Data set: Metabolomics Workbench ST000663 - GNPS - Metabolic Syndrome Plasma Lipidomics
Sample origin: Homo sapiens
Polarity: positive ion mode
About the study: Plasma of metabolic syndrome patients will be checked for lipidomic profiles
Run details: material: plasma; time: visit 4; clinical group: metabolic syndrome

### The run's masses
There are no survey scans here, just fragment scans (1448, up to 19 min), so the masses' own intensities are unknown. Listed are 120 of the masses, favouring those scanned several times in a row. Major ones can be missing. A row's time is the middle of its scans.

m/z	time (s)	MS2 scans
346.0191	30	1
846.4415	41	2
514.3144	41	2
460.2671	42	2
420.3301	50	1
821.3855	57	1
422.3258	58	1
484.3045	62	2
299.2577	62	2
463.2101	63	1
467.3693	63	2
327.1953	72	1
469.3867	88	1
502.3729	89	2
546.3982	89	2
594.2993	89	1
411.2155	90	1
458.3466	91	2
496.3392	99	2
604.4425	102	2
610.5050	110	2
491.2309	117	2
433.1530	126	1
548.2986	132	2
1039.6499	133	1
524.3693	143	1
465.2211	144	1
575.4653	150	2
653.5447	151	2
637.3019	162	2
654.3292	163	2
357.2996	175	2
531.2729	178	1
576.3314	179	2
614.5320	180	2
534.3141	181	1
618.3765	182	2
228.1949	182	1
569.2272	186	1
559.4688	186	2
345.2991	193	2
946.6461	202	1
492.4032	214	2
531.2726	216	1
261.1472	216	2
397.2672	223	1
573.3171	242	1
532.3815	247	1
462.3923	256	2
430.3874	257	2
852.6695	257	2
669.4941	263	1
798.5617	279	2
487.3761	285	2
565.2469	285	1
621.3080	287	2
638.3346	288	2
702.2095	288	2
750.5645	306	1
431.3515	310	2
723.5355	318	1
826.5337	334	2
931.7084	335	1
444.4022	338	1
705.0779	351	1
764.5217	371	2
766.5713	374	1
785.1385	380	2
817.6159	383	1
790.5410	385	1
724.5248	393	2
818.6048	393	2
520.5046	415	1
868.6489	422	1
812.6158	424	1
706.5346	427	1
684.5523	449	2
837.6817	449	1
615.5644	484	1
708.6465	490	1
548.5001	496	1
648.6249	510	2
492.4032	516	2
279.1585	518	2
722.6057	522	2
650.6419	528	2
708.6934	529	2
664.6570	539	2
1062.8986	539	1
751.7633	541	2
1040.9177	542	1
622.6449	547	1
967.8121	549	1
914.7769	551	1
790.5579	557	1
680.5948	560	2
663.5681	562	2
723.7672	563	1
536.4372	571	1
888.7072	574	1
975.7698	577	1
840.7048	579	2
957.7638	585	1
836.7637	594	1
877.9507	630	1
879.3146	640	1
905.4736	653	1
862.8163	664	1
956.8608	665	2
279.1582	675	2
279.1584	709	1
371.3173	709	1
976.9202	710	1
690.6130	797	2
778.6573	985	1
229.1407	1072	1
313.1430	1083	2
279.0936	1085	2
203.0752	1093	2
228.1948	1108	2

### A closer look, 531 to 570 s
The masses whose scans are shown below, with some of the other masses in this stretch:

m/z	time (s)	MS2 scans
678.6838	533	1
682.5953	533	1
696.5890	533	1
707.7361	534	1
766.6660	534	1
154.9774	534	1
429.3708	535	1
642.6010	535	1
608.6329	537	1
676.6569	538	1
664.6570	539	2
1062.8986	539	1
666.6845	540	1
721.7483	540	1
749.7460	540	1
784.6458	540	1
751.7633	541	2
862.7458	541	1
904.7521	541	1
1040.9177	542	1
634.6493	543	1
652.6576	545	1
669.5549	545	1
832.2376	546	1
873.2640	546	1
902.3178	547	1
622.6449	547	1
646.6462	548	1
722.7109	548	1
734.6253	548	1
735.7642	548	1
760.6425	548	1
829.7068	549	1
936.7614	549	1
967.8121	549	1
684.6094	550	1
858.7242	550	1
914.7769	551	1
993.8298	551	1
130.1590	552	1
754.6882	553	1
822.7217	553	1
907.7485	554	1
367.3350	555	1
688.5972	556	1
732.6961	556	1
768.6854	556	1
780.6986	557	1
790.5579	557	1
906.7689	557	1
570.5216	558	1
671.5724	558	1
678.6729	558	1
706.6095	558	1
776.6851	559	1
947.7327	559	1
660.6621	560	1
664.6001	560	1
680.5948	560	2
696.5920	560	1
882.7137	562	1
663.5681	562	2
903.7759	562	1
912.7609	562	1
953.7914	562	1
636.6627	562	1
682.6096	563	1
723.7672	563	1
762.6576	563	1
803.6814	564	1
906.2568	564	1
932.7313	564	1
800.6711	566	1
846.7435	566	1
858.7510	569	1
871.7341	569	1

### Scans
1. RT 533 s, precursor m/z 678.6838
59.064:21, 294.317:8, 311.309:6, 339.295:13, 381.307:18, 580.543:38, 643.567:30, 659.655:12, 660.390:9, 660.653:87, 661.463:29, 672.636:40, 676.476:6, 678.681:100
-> Likely inorganic or metal-containing ion. A better scan would help confirm this.

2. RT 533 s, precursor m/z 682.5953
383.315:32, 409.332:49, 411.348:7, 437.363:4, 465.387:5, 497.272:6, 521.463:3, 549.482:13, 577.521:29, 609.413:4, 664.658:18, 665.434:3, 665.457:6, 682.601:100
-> Likely formula C41H76O6 ([M+NH4]+, ion C41H80NO6+). Likely class: Glycerolipids.
Peaks: 682.601 = precursor; 577.521 = C37H69O4+ loss of C4H11NO2; 437.363 = C27H49O4+; 411.348 = C25H47O4+; 409.332 = C25H45O4+; 383.315 = C23H43O4+

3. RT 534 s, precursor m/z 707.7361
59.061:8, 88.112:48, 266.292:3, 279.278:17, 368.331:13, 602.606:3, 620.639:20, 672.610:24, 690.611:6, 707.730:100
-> Fragments with one fitting formula: 88.112 C5H14N+, 59.061 C2H7N2+.

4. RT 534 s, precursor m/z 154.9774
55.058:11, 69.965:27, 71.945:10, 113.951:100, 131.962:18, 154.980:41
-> Likely inorganic or metal-containing ion.

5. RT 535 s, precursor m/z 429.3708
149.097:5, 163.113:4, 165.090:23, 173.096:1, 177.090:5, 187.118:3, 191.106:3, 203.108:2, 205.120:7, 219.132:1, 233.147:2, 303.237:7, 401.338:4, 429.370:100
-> Ion formula C29H49O2+; adduct and structure open. A better scan would help confirm this.

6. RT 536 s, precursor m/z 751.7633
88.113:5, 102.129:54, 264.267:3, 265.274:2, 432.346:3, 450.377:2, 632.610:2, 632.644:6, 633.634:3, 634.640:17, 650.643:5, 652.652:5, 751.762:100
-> Fragments with one fitting formula: 102.129 C6H16N+, 88.113 C5H14N+. Ranked ion formulas (unconfirmed): C48H99N2O3+ 0.20.

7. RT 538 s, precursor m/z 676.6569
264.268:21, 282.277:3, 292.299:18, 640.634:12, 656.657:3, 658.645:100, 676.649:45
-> Ion formula C44H86NO3+; adduct and structure open. A better scan would help confirm this.

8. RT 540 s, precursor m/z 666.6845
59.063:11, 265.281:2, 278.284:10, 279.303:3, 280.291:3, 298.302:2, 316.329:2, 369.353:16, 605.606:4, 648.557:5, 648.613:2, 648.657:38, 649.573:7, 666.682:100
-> Likely inorganic or metal-containing ion. A better scan would help confirm this.

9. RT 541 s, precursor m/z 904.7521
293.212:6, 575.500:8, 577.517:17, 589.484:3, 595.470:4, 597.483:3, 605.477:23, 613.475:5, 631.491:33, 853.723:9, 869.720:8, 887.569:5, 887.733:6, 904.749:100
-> Mass differences fit NH3 to 887.733, H2O + NH3 to 869.720. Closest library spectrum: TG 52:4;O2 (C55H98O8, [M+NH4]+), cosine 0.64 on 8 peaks; too weak to name it. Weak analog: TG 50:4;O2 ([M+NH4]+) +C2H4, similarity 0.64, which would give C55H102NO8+.

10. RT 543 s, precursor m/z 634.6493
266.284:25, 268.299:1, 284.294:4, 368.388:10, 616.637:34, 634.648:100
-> Ion formula C42H84NO2+; adduct and structure open.
Peaks: 634.648 = precursor; 616.637 = C42H82NO+ loss of H2O; 368.388 = C24H50NO+; 284.294 = C18H38NO+; 268.299 = C18H38N+; 266.284 = C18H36N+

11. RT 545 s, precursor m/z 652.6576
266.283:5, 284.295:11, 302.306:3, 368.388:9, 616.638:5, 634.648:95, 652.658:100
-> Cer 42:0;O2, C42H85NO3, [M+H]+ (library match). Compound class: ceramide.
Peaks: 652.658 = precursor; 634.648 = C42H84NO2+ loss of H2O; 616.638 = C42H82NO+ loss of 2 H2O; 368.388 = C24H50NO+; 302.306 = C18H40NO2+; 284.295 = C18H38NO+; 266.283 = C18H36N+

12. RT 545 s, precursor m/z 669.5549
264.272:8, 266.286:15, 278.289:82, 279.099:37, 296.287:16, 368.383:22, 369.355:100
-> Tentative composition C45H74NaO2+. Another ion of the same compound would help confirm this.

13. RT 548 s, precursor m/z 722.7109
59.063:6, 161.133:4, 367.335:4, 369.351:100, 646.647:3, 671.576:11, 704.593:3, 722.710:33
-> Ranked ion formulas (unconfirmed): C50H92NO+ 0.17.

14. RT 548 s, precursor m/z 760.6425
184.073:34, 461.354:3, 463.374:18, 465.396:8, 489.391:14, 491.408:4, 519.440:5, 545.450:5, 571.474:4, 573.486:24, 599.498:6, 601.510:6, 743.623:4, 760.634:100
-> Lipid: TG 44:4 (C47H82O6, [M+NH4]+).
Peaks: 743.623 = C47H83O6+ loss of NH3; 601.510 = C38H67NO4+•; 573.486 = C37H65O4+ loss of C10H21NO2; 571.474 = C37H63O4+ loss of C10H23NO2; 519.440 = C33H59O4+; 491.408 = C31H55O4+; 465.396 = C29H53O4+

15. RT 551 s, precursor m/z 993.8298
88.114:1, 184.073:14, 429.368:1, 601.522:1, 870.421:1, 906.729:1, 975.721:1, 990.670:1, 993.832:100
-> Tentative composition C59H114N2O7P+.
Peaks: 993.832 = precursor; 906.729 = C54H101NO7P+ loss of C5H13N; 429.368 = C24H49N2O4+; 184.073 = C5H15NO4P+

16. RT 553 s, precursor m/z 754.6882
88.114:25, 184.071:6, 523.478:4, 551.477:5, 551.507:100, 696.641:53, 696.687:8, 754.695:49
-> Likely formula C46H88O6 ([M+NH4]+, ion C46H92NO6+). Likely class: Glycerolipids. A better scan would help confirm this.
Peaks: 754.695 = precursor; 696.687 = C44H90NO4+ loss of C2H2O2; 551.507 = C35H67O4+

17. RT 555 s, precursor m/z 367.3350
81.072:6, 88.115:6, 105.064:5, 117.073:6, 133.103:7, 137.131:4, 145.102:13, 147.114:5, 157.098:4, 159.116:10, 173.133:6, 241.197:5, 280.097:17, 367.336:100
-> Tentative composition C27H43+.

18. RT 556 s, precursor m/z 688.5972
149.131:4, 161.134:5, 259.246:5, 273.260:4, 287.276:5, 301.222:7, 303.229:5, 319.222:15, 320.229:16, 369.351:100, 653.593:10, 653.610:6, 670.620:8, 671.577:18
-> Fragments are those of a cholesteryl ester. Mass fits CE 20:5, C47H74O2, as [M+NH4]+.
Peaks: 671.577 = C47H75O2+ loss of NH3; 369.351 = C27H45+

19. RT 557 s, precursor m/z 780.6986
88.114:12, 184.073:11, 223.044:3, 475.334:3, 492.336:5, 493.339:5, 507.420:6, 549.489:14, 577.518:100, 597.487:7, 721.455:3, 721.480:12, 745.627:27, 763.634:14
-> Tentative composition C48H94NO6+.
Peaks: 577.518 = C37H69O4+; 549.489 = C35H65O4+

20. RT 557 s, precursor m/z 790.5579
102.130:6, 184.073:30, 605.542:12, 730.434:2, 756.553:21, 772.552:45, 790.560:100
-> Tentative composition C42H81NO10P+.
Peaks: 790.560 = precursor; 772.552 = C42H79NO9P+ loss of H2O; 184.073 = C5H15NO4P+

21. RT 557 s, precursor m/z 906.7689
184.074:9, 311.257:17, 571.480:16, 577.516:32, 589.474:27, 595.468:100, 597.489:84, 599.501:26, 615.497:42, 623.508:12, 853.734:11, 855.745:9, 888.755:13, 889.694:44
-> Ion formula C55H104NO8+; adduct and structure open. A better scan would help confirm this.

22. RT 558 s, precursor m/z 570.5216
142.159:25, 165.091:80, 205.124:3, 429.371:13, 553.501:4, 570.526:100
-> Ion formula C38H68NO2+; adduct and structure open. Likely class: Prenol lipids.
Peaks: 570.526 = precursor; 553.501 = C38H65O2+ loss of NH3; 429.371 = C29H49O2+ loss of C9H19N; 165.091 = C10H13O2+; 142.159 = C9H20N+

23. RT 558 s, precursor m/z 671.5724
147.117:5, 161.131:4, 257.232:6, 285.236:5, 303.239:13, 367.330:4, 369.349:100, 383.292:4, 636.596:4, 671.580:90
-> Comes out with scan 18, and the two masses fit one molecule, C47H74O2, as [M+NH4]+ there and [M+H]+ here. The ion is then C47H75O2+.

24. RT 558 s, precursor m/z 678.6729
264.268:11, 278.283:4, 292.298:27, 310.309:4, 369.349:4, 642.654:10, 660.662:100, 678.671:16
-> Tentatively the lipid Cer 44:1;O2 (C44H87NO3, [M+H]+).
Peaks: 678.671 = precursor; 660.662 = C44H86NO2+ loss of H2O; 642.654 = C44H84NO+ loss of 2 H2O; 310.309 = C20H40NO+; 292.298 = C20H38N+; 278.283 = C19H36N+; 264.268 = C18H34N+

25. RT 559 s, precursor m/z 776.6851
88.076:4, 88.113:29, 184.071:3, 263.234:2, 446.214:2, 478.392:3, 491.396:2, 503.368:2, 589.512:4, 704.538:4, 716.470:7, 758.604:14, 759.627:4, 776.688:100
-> Fragments with one fitting formula: 88.113 C5H14N+, 88.076 C4H10NO+.

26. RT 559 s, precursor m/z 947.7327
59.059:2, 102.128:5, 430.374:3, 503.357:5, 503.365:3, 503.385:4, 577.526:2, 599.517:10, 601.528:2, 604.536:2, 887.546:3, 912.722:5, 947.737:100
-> Fragments with one fitting formula: 102.128 C6H16N+, 59.059 C2H7N2+.

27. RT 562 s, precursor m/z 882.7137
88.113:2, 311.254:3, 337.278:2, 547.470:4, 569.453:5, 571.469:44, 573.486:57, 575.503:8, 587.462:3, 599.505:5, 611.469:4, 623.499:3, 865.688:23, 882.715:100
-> Likely formula C55H92O7 ([M+NH4]+, ion C55H96NO7+). Likely class: Glycerolipids.
Peaks: 882.715 = precursor; 865.688 = C55H93O7+ loss of NH3; 611.469 = C39H63O5+; 599.505 = C39H67O4+; 575.503 = C37H67O4+; 573.486 = C37H65O4+; 571.469 = C37H63O4+; 569.453 = C37H61O4+; 547.470 = C35H63O4+

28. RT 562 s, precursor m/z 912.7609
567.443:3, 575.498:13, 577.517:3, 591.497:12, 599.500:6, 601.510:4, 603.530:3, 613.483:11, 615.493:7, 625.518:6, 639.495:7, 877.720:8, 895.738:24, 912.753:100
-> Mass differences fit NH3 to 895.738. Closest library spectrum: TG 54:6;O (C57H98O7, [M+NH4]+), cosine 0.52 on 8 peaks; too weak to name it. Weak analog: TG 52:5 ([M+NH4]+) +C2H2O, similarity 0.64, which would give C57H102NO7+.

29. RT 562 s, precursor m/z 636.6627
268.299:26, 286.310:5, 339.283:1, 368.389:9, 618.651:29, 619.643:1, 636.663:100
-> Ion formula C42H86NO2+; adduct and structure open.
Peaks: 619.643 = C42H83O2+ loss of NH3; 368.389 = C24H50NO+; 286.310 = C18H40NO+; 268.299 = C18H38N+

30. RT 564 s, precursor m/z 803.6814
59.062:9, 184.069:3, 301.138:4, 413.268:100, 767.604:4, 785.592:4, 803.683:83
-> Tentative composition C49H91N2O6+. Another ion of the same compound would help confirm this.

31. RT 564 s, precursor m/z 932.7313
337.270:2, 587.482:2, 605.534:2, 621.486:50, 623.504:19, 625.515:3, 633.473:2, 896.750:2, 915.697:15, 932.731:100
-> Tentative composition C59H98NO7+.
Peaks: 932.731 = precursor; 633.473 = C38H65O7+; 623.504 = C41H67O4+; 621.486 = C41H65O4+; 587.482 = C41H63O2+

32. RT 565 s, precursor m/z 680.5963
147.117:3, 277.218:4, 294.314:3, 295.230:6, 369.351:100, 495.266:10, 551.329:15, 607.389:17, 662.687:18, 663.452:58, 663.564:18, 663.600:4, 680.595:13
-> Ion formula C45H78NO3+; adduct and structure open. A better scan would help confirm this.

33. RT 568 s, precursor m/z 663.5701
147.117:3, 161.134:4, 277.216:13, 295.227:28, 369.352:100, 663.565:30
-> Likely formula C45H74O3 ([M+H]+, ion C45H75O3+). Likely class: Steroids and steroid derivatives.
Peaks: 663.565 = precursor; 369.352 = C27H45+; 295.227 = C18H31O3+; 277.216 = C18H29O2+
Candidates for C45H74O3 [M+H]+, with the chance of each: CCCCCc1oc(CCCCCCC(=O)OC2CCC3(C)C(=CCC4C3CCC3(C)C(C(C)CCCC(C)C)CCC43)C2)c(C)c1C (0.14); not listed (0.86)

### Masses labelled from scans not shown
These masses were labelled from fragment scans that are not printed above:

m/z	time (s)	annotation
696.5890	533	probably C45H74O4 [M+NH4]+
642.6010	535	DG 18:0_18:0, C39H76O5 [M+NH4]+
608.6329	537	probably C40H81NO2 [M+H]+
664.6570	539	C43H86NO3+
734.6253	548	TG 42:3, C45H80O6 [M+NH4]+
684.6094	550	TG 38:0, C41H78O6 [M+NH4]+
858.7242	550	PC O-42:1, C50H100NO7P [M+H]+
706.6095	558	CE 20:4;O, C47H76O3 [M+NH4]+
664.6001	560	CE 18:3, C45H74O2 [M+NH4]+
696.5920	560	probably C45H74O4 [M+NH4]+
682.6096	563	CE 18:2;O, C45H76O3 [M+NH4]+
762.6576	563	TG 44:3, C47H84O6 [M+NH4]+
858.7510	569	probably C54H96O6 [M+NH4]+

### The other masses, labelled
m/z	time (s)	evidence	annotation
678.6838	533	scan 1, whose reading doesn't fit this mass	not assigned
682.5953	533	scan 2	probably C41H76O6 [M+NH4]+
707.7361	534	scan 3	not assigned
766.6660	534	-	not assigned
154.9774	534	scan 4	probably an inorganic or metal-containing ion
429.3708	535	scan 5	probably C29H49O2+
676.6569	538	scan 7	probably C44H86NO3+
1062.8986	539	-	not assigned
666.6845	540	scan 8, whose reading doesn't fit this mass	not assigned
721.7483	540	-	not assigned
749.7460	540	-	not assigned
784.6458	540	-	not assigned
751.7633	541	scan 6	not assigned
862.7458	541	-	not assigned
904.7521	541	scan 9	not assigned
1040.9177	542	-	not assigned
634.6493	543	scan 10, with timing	probably [M+H-H2O]+ of the molecule that gives 652.6576 (putatively Cer 42:0;O2)
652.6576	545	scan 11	putatively Cer 42:0;O2, C42H85NO3 [M+H]+
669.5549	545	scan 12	tentatively C45H74NaO2+
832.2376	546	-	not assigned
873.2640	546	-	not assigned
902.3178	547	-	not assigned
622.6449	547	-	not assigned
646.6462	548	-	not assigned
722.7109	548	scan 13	not assigned
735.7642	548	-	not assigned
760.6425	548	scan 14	TG 44:4, C47H82O6 [M+NH4]+
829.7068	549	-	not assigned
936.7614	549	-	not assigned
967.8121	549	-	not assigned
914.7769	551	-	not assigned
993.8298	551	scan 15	tentatively C59H114N2O7P+
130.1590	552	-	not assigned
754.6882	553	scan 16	probably C46H88O6 [M+NH4]+
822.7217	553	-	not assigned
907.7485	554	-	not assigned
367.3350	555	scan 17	tentatively C27H43+
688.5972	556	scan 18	CE 20:5, C47H74O2 [M+NH4]+
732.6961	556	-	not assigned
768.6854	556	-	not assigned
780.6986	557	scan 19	tentatively C48H94NO6+
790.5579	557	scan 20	tentatively C42H81NO10P+
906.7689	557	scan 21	probably C55H104NO8+
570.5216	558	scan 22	C38H68NO2+
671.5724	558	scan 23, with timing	probably [M+H]+ of the molecule that gives 688.5972 (CE 20:5)
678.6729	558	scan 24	tentatively Cer 44:1;O2, C44H87NO3 [M+H]+
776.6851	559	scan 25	not assigned
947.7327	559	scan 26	not assigned
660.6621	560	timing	probably [M+H-H2O]+ of the molecule that gives 678.6729 (tentatively Cer 44:1;O2)
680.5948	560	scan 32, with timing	probably [M+NH4]+ of the molecule that gives 663.5681 (C45H74O3)
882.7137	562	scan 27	probably C55H92O7 [M+NH4]+
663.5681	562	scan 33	probably C45H74O3 [M+H]+
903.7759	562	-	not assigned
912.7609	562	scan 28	not assigned
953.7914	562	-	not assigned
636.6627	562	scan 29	C42H86NO2+
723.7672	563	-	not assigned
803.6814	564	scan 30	tentatively C49H91N2O6+
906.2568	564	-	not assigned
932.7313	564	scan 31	tentatively C59H98NO7+
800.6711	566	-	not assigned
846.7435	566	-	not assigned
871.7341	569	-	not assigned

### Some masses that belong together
- At 545 s, 2 masses probably come from one molecule, putatively Cer 42:0;O2 (C42H85NO3): 652.6576 [M+H]+ and 634.6493 [M+H-H2O]+.
- At 556 s, 2 masses probably come from one molecule, CE 20:5 (C47H74O2): 688.5972 [M+NH4]+ and 671.5724 [M+H]+.
- At 558 s, 2 masses probably come from one molecule, tentatively Cer 44:1;O2 (C44H87NO3): 678.6729 [M+H]+ and 660.6621 [M+H-H2O]+.
- At 562 s, 2 masses probably come from one molecule, C45H74O3: 663.5681 [M+H]+ and 680.5948 [M+NH4]+.